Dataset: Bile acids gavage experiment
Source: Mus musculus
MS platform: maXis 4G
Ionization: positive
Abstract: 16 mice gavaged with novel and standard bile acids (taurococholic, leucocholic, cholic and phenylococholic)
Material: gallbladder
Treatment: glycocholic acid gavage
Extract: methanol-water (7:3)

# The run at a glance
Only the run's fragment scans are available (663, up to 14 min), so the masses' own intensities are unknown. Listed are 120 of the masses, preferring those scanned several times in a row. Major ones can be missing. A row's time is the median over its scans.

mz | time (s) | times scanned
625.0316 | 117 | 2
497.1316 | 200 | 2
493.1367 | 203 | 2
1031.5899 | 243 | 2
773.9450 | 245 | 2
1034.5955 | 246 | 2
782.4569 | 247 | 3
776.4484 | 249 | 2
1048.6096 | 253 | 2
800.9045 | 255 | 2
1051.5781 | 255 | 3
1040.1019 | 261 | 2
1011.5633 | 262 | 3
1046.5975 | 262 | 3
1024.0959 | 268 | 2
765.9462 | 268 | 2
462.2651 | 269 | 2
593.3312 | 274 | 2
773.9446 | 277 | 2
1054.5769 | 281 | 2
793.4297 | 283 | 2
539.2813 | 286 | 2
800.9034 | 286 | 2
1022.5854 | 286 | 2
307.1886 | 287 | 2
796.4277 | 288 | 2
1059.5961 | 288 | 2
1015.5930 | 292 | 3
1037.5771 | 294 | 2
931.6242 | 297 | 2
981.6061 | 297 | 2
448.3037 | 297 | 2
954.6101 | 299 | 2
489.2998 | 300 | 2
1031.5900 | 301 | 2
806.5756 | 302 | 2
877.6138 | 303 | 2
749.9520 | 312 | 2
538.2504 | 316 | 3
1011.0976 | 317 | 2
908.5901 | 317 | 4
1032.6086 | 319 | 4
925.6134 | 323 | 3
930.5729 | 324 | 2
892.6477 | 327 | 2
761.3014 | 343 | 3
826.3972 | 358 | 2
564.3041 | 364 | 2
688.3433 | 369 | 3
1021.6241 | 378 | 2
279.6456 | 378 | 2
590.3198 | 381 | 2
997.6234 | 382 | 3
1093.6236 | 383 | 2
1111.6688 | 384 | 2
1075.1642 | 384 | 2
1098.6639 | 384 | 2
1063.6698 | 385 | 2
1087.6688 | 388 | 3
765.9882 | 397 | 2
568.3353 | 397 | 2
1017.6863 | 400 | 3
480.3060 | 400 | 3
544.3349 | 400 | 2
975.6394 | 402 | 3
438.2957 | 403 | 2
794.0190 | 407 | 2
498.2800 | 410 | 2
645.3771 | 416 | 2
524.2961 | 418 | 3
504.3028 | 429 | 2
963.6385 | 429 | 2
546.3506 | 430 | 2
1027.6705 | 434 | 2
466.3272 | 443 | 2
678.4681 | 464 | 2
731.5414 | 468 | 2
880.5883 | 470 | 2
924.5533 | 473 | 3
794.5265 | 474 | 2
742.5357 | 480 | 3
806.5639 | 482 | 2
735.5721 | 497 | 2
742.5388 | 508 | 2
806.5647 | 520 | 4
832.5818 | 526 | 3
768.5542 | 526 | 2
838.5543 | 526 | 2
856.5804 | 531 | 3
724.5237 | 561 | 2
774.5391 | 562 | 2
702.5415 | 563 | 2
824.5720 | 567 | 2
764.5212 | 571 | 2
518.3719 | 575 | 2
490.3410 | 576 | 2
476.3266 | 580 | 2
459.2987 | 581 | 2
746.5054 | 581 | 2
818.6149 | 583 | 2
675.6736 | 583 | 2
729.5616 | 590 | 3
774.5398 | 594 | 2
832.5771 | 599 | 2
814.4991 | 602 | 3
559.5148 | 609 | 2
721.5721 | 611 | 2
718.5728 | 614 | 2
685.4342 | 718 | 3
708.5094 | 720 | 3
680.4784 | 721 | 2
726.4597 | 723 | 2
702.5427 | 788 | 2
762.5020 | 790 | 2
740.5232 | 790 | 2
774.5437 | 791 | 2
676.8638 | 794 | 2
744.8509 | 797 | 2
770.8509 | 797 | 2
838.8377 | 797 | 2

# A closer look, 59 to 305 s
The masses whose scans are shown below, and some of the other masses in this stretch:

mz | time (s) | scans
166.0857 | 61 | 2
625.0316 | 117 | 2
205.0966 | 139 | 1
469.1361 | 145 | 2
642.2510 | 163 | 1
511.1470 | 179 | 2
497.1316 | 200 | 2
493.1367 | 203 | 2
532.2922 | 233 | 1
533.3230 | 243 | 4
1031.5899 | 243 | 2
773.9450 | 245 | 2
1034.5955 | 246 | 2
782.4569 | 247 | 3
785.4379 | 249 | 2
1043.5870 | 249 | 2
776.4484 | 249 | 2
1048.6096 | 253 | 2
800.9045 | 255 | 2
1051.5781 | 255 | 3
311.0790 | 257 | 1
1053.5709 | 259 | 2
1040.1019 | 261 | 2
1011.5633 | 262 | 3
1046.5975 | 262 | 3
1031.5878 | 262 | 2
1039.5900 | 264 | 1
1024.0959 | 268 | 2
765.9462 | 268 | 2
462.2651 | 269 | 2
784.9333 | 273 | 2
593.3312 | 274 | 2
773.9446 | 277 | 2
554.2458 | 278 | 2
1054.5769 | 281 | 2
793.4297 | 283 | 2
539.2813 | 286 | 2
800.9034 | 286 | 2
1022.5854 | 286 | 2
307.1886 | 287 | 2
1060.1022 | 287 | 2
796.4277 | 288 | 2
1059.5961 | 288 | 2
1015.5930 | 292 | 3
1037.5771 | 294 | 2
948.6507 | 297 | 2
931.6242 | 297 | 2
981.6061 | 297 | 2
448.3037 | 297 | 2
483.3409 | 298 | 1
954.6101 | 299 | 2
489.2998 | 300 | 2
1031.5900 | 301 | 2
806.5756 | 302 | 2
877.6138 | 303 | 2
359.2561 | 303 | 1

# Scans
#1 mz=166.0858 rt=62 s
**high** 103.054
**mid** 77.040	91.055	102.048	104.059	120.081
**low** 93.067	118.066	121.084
Precursor loses CH2O2 to 120.081, C2H5NO2 to 91.055. Ion C9H12NO2+, likely [M+H]+ of C9H11NO2; structure open. A better scan would help confirm this.
Possible structures for C9H11NO2 [M+H]+ (probability):
  Phenylalanine, NC(Cc1ccccc1)C(=O)O, p=26%
  not listed, p=74%

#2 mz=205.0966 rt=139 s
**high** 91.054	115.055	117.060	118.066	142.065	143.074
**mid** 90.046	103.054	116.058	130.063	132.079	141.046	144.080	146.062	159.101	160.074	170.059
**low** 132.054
[M+H]+ of Tryptophan (C11H12N2O2); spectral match. NC(Cc1c[nH]c2ccccc12)C(=O)O

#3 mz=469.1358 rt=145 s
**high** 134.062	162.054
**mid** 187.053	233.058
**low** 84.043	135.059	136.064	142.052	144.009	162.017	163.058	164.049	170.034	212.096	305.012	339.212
Ranked ion formulas (unconfirmed): C19H25N4O8S+ 0.09.

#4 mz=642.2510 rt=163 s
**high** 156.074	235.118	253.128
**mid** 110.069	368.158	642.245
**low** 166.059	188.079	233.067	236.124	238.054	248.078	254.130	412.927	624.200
Ion C29H36N7O10+, likely [M+H]+ of C29H35N7O10; structure open. Likely class: Polypeptides.
Possible structures for C29H35N7O10 [M+H]+ (probability):
  O=C(O)CC(NC(=O)C(Cc1ccc(O)cc1)NC(=O)C1CCC(=O)N1)C(=O)N1CCCC1C(=O)NC(Cc1cnc[nH]1)C(=O)O (in silico), p=22%
  not listed, p=78%

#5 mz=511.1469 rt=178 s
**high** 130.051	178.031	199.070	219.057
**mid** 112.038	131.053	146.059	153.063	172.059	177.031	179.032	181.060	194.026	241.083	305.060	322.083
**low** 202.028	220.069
Small ions: 112.038 C5H6NO2+.

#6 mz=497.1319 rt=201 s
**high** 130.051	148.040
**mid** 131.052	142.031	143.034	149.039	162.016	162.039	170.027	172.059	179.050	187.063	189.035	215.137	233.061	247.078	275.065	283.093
Best ion formula, uncertain: C20H25N4O9S+.
Possible structures for C20H24N4O9S [M+H]+ (probability):
  1-Nitro-5-glutathionyl-6-hydroxy-5,6-dihydronaphthalene, NC(CCC(=O)NC(CSC1c2cccc([N+](=O)[O-])c2C=CC1O)C(=O)NCC(=O)O)C(=O)O, p=16%
  1-Nitro-5-hydroxy-6-glutathionyl-5,6-dihydronaphthalene, NC(CCC(=O)NC(CSC1C=Cc2c(cccc2[N+](=O)[O-])C1O)C(=O)NCC(=O)O)C(=O)O, p=12%
  1-Nitro-7-hydroxy-8-glutathionyl-7,8-dihydronaphthalene, NC(CCC(=O)NC(CSC1c2c(cccc2[N+](=O)[O-])C=CC1O)C(=O)NCC(=O)O)C(=O)O, p=10%
  1-Nitro-7-glutathionyl-8-hydroxy-7,8-dihydronaphthalene, NC(CCC(=O)NC(CSC1C=Cc2cccc([N+](=O)[O-])c2C1O)C(=O)NCC(=O)O)C(=O)O, p=5%
  not listed, p=57%

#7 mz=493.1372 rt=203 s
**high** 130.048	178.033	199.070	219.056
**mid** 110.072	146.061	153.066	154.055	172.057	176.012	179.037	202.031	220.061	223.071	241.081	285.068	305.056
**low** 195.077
Ion C21H25N4O8S+, likely [M+H]+ of C21H24N4O8S; structure open.
Possible structures for C21H24N4O8S [M+H]+ (probability):
  CC(=O)NC(CCC(=O)NC(CSc1cc(O)cc2cccnc12)C(=O)NCC(=O)O)C(=O)O (in silico), p=20%
  not listed, p=80%

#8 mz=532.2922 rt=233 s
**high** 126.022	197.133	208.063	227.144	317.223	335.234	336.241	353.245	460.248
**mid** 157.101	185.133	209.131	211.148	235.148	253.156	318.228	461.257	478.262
Ion C26H46NO8S+, likely [M+H]+ of C26H45NO8S; structure open. Likely class: Steroids and steroid derivatives.
Possible structures for C26H45NO8S [M+H]+ (probability):
  CC(CCC(=O)NCCS(=O)(=O)O)C1CCC2(O)C3C(O)CC4CC(O)CC(O)C4(C)C3CCC12C, p=4%
  CC(CCC(=O)NCCS(=O)(=O)O)C1CCC2C3C(O)C(O)C4CC(O)CCC4(C)C3CC(O)C12C (in silico), p=3%
  CC(CCC(=O)NCCS(=O)(=O)O)C1CCC2C3C(O)CC4CC(O)CC(O)C4(C)C3CC(O)C12C (in silico), p=3%
  not listed, p=90%

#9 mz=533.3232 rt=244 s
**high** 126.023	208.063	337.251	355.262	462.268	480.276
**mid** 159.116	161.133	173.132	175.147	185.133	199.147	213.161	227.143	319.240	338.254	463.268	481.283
Tentatively taurohyocholic acid, CC(CCC(=O)NCCS(=O)(=O)O)C1CCC2C3C(O)C(O)C4CC(O)CCC4(C)C3CCC12C (C26H45NO7S, [M+NH4]+). Likely class: Steroids and steroid derivatives.
Possible structures for C26H45NO7S [M+NH4]+ (probability):
  taurohyocholic acid, CC(CCC(=O)NCCS(=O)(=O)O)C1CCC2C3C(O)C(O)C4CC(O)CCC4(C)C3CCC12C, p=67%
  CC(CCC(=O)NCCS(=O)(=O)O)C1CCC2C3(O)CCC4CC(O)CCC4(C)C3CC(O)C12C, p=5%
  not listed, p=28%

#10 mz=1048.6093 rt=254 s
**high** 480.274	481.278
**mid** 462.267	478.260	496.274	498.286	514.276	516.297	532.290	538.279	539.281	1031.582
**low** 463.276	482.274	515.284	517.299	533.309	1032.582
The ion is C52H94N3O14S2+. Another ion of the same compound would help confirm this.

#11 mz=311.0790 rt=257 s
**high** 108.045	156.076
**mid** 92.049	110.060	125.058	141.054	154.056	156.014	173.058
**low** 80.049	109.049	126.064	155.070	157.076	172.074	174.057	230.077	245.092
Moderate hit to Sulfadimethoxine, S(=O)(=O)(Nc1cc(OC)nc(OC)n1)c1ccc(N)cc1; C12H14N4O4S as [M+H]+. The formula is firmer than the structure. The spectrum does not separate it from Sulfadoxine (COc1ncnc(NS(=O)(=O)c2ccc(N)cc2)c1OC).

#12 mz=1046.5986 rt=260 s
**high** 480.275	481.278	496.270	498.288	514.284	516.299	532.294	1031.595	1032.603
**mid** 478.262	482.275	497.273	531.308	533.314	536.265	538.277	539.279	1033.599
No annotation.

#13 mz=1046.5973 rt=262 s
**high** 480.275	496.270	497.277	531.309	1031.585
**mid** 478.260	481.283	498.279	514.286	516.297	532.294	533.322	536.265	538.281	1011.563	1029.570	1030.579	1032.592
Precursor loses NH3 to 1029.570, H2O + NH3 to 1011.563.

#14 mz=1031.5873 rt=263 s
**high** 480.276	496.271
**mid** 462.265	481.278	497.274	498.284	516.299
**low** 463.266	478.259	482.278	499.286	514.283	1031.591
The ion is C52H91N2O14S2+. Likely class: Steroids and steroid derivatives.

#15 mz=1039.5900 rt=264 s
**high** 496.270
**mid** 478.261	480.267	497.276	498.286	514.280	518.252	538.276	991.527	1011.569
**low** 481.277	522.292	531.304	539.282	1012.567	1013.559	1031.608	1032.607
Best ion formula, uncertain: C52H92N2NaO13S2+. Another ion of the same compound would help confirm this.

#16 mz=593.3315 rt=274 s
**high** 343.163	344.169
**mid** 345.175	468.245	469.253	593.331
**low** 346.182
Ion C33H45N4O6+, likely [M+H]+ of C33H44N4O6; structure open. Likely class: Tetrapyrroles and derivatives.
Possible structures for C33H44N4O6 [M+H]+ (probability):
  CCC1=C(C)C(Cc2[nH]c(C=C3N=C(CC4NC(=O)C(C)C4CC)C(C)=C3CCC(=O)O)c(CCC(=O)O)c2C)NC1=O (in silico), p=16%
  not listed, p=84%

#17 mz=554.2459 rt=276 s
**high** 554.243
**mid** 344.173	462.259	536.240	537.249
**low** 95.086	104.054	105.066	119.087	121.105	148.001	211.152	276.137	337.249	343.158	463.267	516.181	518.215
Small ions: 105.066 C3H9N2O2+, 95.086 C7H11+.

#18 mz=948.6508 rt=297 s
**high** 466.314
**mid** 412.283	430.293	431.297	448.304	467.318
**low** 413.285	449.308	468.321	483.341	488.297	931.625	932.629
Tentatively glycocholic acid, CC(CCC(=O)NCC(=O)O)C1CCC2C3C(O)CC4CC(O)CCC4(C)C3CC(O)C12C (C26H43NO6, [2M+NH4]+). Another ion of the same compound would help confirm this.

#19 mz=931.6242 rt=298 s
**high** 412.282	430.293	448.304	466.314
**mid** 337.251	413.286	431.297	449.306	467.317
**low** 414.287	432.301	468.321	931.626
Elutes with scan 18, and together they fit one molecule, C26H43NO6, as [2M+NH4]+ there and [2M+H]+ here. That would make the ion C52H87N2O12+.

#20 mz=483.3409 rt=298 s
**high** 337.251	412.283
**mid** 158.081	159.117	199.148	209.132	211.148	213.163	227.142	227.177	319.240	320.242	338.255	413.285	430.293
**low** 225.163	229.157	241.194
Level 2: glycocholic acid | C26H43NO6 | [M+NH4]+ | CC(CCC(=O)NCC(=O)O)C1CCC2C3C(O)CC4CC(O)CCC4(C)C3CC(O)C12C

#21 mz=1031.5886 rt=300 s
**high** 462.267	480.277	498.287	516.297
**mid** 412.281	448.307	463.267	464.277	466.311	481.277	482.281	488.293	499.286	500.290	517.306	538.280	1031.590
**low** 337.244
The ion is C52H91N2O14S2+. Likely class: Steroids and steroid derivatives.

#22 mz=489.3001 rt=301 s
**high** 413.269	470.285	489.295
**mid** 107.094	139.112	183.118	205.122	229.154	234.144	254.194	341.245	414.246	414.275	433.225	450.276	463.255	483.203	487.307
Small ions: 139.112 C9H15O+.

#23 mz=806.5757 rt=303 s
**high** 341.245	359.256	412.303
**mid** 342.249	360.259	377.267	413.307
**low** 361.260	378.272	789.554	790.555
Tentatively Norcholic acid, CC(CC(=O)O)C1CCC2C3C(O)CC4CC(O)CCC4(C)C3CC(O)C12C or a related isomer (C23H38O5, [2M+NH4]+). Another ion of the same compound would help confirm this.

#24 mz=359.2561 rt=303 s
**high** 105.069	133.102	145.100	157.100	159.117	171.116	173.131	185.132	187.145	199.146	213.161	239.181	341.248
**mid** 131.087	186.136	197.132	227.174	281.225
Elutes with scan 23, and the two masses fit one molecule, C23H38O5, as [2M+NH4]+ there and [M+H-2H2O]+ here. Likely Norcholic acid, CC(CC(=O)O)C1CCC2C3C(O)CC4CC(O)CCC4(C)C3CC(O)C12C (C23H38O5, [M+H-2H2O]+).

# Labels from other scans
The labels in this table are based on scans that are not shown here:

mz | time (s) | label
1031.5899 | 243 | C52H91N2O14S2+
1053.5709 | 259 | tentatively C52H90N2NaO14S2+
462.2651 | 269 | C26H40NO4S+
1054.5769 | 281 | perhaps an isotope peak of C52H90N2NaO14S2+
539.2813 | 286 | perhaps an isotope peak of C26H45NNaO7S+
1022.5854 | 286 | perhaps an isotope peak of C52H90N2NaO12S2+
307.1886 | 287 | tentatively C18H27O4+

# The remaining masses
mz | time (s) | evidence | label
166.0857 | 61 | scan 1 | probably C9H11NO2 [M+H]+
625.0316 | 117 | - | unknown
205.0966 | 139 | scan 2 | putatively Tryptophan, C11H12N2O2 [M+H]+
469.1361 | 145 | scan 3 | unknown
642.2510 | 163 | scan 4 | probably C29H35N7O10 [M+H]+
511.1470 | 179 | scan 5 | unknown
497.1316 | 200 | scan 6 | tentatively C20H25N4O9S+
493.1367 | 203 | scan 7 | probably C21H24N4O8S [M+H]+
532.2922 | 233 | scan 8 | probably C26H45NO8S [M+H]+
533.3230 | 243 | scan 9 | tentatively taurohyocholic acid, C26H45NO7S [M+NH4]+
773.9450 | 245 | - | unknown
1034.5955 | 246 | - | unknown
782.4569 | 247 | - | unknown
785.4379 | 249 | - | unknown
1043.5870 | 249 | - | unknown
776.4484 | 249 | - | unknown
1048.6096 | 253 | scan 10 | probably C52H94N3O14S2+
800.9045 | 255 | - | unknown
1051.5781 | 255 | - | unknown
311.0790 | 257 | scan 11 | tentatively Sulfadimethoxine or an isomer, C12H14N4O4S [M+H]+, often an added standard
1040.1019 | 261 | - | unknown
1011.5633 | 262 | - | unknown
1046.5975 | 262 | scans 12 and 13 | unknown
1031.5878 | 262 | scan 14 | C52H91N2O14S2+
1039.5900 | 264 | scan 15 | tentatively C52H92N2NaO13S2+
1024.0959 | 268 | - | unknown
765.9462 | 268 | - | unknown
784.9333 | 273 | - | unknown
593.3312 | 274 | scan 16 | probably C33H44N4O6 [M+H]+
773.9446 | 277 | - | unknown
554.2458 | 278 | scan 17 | unknown
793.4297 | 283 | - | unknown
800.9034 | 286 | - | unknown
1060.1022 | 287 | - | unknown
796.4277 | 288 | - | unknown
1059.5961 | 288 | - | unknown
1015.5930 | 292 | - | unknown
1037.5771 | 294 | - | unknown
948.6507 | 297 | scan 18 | tentatively glycocholic acid, C26H43NO6 [2M+NH4]+
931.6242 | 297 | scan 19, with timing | probably [2M+H]+ of the molecule that gives 483.3409 (putatively glycocholic acid)
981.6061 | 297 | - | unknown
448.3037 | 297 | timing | probably [M+H-H2O]+ of the molecule that gives 483.3409 (putatively glycocholic acid)
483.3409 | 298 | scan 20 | putatively glycocholic acid, C26H43NO6 [M+NH4]+
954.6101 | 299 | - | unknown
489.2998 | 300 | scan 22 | unknown
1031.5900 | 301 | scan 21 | C52H91N2O14S2+
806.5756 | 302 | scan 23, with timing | probably [2M+NH4]+ of the molecule that gives 359.2561 (likely Norcholic acid)
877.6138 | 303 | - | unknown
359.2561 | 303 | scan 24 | likely Norcholic acid, C23H38O5 [M+H-2H2O]+

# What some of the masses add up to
- At 298 s, 3 masses probably come from one molecule, putatively glycocholic acid (C26H43NO6): 483.3409 [M+NH4]+, 448.3037 [M+H-H2O]+ and 931.6242 [2M+H]+.
- At 303 s, 2 masses probably come from one molecule, likely Norcholic acid (C23H38O5): 359.2561 [M+H-2H2O]+ and 806.5756 [2M+NH4]+.